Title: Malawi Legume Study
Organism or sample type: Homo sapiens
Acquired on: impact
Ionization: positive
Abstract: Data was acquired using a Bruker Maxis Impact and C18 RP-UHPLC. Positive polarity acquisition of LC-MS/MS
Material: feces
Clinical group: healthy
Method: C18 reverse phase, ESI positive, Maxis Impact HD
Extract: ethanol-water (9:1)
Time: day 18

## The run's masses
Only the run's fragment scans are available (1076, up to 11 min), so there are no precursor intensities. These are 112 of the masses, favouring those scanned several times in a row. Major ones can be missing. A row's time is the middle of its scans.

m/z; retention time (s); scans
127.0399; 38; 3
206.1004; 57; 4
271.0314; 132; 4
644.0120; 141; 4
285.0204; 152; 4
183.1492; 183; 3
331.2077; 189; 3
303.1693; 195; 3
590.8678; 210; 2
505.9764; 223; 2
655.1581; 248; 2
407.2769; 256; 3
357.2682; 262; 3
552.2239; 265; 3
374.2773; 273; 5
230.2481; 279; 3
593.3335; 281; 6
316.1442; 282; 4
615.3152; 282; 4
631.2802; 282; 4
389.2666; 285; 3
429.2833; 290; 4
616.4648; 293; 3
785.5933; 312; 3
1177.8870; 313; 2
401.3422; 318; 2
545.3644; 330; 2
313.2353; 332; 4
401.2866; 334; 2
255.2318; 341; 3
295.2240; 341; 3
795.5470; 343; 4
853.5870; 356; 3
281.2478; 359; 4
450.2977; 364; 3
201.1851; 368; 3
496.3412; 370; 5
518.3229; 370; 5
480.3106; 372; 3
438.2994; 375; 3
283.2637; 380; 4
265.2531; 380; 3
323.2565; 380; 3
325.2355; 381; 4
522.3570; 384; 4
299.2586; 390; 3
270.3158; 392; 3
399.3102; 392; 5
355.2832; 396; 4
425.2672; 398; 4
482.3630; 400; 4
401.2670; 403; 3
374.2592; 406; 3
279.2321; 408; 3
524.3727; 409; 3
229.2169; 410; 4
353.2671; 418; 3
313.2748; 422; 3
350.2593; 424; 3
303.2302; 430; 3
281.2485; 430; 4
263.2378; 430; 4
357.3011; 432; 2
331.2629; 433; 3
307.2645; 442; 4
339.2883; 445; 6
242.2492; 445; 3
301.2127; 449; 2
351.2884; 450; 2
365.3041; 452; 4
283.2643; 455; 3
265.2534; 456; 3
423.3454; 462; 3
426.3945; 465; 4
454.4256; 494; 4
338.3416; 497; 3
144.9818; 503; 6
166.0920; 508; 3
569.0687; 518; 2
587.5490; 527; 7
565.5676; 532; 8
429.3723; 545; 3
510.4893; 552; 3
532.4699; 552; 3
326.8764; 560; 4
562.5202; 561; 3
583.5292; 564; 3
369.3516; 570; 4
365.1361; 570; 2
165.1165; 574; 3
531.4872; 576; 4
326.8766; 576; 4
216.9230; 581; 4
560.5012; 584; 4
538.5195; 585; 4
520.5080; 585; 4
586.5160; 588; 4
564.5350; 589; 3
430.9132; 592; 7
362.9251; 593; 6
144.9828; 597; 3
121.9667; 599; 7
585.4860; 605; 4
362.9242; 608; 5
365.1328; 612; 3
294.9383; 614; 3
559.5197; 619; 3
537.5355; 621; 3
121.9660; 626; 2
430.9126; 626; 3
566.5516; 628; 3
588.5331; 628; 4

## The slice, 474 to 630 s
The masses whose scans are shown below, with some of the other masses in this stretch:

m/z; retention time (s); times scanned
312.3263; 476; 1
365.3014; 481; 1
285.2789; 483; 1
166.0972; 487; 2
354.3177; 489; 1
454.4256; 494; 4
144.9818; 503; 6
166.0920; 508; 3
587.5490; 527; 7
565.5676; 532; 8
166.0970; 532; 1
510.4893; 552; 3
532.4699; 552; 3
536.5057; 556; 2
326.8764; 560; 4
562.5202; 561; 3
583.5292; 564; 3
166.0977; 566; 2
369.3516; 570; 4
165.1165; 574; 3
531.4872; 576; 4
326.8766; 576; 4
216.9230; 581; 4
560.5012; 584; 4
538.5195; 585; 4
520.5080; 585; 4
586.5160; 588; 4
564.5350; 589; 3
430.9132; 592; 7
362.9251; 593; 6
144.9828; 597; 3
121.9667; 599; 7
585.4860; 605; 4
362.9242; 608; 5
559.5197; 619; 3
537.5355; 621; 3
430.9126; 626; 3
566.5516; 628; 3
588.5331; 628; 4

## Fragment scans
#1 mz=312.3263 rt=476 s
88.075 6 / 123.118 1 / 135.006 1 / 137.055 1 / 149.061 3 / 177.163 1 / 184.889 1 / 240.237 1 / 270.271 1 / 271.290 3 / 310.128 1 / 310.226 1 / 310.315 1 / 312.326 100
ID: Peaks explained: 123.118 C9H15+, 88.075 C4H10NO+. Ion formula probably C20H42NO+.

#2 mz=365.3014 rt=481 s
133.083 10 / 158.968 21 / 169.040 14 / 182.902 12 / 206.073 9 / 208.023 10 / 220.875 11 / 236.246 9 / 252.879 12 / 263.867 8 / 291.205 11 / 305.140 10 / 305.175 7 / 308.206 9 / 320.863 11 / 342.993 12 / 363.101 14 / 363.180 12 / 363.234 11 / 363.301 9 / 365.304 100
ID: Ion formula probably C21H42NaO3+. Another ion of the same compound would help confirm this.

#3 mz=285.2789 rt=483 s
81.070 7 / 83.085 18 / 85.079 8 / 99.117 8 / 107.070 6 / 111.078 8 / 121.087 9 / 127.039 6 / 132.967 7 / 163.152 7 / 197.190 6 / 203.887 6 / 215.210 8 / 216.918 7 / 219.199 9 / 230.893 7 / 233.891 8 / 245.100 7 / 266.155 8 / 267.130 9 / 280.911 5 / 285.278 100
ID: Ion formula C18H37O2+; adduct and structure open.

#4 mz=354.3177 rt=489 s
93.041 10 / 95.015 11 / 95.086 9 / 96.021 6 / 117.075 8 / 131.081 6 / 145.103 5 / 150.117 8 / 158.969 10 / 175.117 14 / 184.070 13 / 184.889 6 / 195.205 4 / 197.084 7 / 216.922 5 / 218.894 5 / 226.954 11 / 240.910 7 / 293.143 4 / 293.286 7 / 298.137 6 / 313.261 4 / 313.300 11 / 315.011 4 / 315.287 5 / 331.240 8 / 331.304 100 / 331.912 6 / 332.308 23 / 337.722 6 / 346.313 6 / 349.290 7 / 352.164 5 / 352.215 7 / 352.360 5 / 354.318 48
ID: Small ions: 131.081 C5H11N2O2+, 95.086 C7H11+. No formula scored well. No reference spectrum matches.

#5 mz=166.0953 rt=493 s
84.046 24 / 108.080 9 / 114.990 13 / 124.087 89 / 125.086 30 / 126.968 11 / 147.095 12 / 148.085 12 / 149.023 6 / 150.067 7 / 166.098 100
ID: Neutral losses: H2O to 148.085. Small ions: 84.046 C4H6NO+. Commonly read as 84.046 (glutamate or glutamine fragment), though other structures fit. No formula scored well. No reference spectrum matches.

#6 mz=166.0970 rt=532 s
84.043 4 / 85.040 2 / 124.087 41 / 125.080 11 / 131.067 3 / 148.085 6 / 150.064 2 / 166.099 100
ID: Likely formula C8H11N3O ([M+H]+, ion C8H12N3O+).
Chance of each structure for C8H11N3O [M+H]+: N-(2,5-dimethylpyrimidin-4-yl)acetamide, CC(=O)Nc1nc(C)ncc1C (in silico) 8%; N-(2,6-dimethylpyrimidin-4-yl)acetamide, CC(=O)Nc1cc(C)nc(C)n1 (in silico) 6%; N-(4,6-dimethylpyrimidin-2-yl)acetamide, CC(=O)Nc1nc(C)cc(C)n1 6%; not listed 80%

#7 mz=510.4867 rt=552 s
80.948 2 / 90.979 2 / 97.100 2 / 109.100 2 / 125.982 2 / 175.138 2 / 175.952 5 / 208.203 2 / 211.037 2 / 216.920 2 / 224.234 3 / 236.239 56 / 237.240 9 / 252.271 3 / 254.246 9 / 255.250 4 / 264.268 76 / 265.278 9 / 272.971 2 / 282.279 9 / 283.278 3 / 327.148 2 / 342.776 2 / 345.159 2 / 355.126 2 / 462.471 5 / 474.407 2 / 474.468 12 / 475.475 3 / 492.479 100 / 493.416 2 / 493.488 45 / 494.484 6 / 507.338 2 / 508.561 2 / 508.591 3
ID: Level 3: Cer 32:1;O2 | C32H63NO3 | [M+H]+. Sum composition; the individual chains are not resolved.

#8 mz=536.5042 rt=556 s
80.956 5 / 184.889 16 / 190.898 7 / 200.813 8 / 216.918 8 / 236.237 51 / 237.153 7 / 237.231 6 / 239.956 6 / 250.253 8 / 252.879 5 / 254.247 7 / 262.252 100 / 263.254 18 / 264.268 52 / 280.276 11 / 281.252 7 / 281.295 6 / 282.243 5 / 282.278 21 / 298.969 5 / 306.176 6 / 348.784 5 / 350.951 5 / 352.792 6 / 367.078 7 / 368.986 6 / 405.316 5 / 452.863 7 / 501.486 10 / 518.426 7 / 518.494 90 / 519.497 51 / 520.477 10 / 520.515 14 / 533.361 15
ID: Cer 34:2;O2, C34H65NO3, [M+H]+; ceramide by its class-specific fragments. Only the total of carbons and double bonds is known.

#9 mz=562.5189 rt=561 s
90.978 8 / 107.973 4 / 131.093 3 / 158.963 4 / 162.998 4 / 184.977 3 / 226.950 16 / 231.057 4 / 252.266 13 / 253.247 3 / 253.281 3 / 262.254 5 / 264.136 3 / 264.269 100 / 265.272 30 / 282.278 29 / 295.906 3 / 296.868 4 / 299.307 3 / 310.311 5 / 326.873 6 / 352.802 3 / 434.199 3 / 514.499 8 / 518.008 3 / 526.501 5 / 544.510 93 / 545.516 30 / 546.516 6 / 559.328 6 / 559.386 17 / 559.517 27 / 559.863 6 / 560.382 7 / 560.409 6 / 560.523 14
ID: ceramide; Cer 18:1;O2/18:2; C36H67NO3; [M+H]+. Double-bond positions are not determined.

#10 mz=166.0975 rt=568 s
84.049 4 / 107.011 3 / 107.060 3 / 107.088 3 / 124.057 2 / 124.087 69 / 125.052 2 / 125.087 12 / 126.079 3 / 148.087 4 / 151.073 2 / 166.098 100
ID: Likely formula C8H11N3O ([M+H]+, ion C8H12N3O+).

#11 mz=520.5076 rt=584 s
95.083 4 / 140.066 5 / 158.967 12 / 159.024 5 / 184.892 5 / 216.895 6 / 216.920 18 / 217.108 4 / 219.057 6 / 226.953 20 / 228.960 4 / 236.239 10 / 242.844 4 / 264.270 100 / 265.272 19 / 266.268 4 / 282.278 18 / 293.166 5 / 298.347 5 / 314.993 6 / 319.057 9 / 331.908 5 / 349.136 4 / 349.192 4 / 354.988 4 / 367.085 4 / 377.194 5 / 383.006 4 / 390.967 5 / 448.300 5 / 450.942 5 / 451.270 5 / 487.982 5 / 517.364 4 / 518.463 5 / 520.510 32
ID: Ion formula C34H66NO2+; adduct and structure open.

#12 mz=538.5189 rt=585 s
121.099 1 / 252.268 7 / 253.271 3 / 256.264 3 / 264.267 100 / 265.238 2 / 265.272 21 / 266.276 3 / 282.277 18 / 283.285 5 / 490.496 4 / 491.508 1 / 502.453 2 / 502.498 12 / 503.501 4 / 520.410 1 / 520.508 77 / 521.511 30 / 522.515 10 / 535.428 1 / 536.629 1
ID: ceramide; Cer 18:1;O2/16:0; C34H67NO3; [M+H]+.

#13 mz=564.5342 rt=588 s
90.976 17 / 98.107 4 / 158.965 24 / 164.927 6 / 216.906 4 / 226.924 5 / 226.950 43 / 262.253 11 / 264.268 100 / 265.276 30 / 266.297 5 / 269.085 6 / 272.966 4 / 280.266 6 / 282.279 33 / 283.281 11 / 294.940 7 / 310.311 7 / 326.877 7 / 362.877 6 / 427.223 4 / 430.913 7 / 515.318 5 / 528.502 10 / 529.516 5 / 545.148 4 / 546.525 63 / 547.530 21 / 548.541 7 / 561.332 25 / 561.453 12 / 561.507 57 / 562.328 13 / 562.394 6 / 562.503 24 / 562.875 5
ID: Peaks explained: 546.525 C36H68NO2+, 282.279 C18H36NO+, 264.268 C18H34N+, 262.253 C18H32N+. Level 3: Cer 18:1;O2/18:1 | C36H69NO3 | [M+H]+.

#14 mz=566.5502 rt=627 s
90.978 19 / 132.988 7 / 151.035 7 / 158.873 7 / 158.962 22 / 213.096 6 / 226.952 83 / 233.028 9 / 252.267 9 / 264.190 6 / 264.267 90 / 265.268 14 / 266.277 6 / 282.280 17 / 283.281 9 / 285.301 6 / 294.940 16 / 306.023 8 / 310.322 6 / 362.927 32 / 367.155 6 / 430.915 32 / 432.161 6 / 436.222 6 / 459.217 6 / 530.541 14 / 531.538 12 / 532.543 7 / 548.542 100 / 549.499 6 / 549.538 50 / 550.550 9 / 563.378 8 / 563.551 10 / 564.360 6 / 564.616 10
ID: Fragments are those of a ceramide. Mass fits Cer 18:1;O2/18:0, C36H71NO3, as [M+H]+. Double-bond positions are not determined.

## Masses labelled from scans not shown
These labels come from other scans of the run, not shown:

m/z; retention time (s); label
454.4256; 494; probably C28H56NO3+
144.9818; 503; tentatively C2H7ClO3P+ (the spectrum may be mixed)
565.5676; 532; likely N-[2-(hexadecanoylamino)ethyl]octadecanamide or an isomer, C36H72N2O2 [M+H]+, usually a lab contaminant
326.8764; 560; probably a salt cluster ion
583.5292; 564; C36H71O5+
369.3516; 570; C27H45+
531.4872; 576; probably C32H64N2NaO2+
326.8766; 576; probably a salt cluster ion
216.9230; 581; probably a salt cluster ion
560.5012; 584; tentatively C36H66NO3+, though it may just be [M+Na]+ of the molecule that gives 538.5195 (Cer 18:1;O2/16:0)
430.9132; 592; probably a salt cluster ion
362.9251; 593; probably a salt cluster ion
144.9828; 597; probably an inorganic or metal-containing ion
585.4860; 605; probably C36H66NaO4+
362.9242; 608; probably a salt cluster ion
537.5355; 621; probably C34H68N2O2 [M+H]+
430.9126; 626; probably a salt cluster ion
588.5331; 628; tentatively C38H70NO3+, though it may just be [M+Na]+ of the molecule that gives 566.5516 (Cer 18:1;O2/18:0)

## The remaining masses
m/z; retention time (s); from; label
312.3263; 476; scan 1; tentatively C20H42NO+
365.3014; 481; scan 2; tentatively C21H42NaO3+
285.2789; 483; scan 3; probably C18H37O2+
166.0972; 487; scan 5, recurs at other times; unknown (perhaps background, or a peak's tail)
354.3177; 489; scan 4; unknown
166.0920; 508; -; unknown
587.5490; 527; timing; probably [M+Na]+ of the molecule that gives 565.5676 (likely N-[2-(hexadecanoylamino)ethyl]octadecanamide or an isomer), usually a lab contaminant
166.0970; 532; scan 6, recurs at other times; probably C8H11N3O [M+H]+ (perhaps background, or a peak's tail)
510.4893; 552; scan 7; Cer 32:1;O2, C32H63NO3 [M+H]+
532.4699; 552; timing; probably [M+Na]+ of the molecule that gives 510.4893 (Cer 32:1;O2)
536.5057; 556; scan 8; Cer 34:2;O2, C34H65NO3 [M+H]+
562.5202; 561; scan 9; Cer 18:1;O2/18:2, C36H67NO3 [M+H]+
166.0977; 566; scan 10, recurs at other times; probably C8H11N3O [M+H]+ (perhaps background, or a peak's tail)
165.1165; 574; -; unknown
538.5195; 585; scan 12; Cer 18:1;O2/16:0, C34H67NO3 [M+H]+
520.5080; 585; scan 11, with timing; probably [M+H-H2O]+ of the molecule that gives 538.5195 (Cer 18:1;O2/16:0)
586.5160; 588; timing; probably [M+Na]+ of the molecule that gives 564.5350 (Cer 18:1;O2/18:1)
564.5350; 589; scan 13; Cer 18:1;O2/18:1, C36H69NO3 [M+H]+
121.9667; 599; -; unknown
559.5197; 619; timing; probably [M+Na]+ of the molecule that gives 537.5355 (C34H68N2O2)
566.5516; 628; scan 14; Cer 18:1;O2/18:0, C36H71NO3 [M+H]+

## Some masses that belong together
- At 532 s, 2 masses probably come from one molecule, likely N-[2-(hexadecanoylamino)ethyl]octadecanamide or an isomer (C36H72N2O2), usually a lab contaminant: 565.5676 [M+H]+ and 587.5490 [M+Na]+.
- At 552 s, 2 masses probably come from one molecule, Cer 32:1;O2 (C32H63NO3): 510.4893 [M+H]+ and 532.4699 [M+Na]+.
- At 585 s, 2 masses probably come from one molecule, Cer 18:1;O2/16:0 (C34H67NO3): 538.5195 [M+H]+ and 520.5080 [M+H-H2O]+.
- At 589 s, 2 masses probably come from one molecule, Cer 18:1;O2/18:1 (C36H69NO3): 564.5350 [M+H]+ and 586.5160 [M+Na]+.
- At 621 s, 2 masses probably come from one molecule, C34H68N2O2: 537.5355 [M+H]+ and 559.5197 [M+Na]+.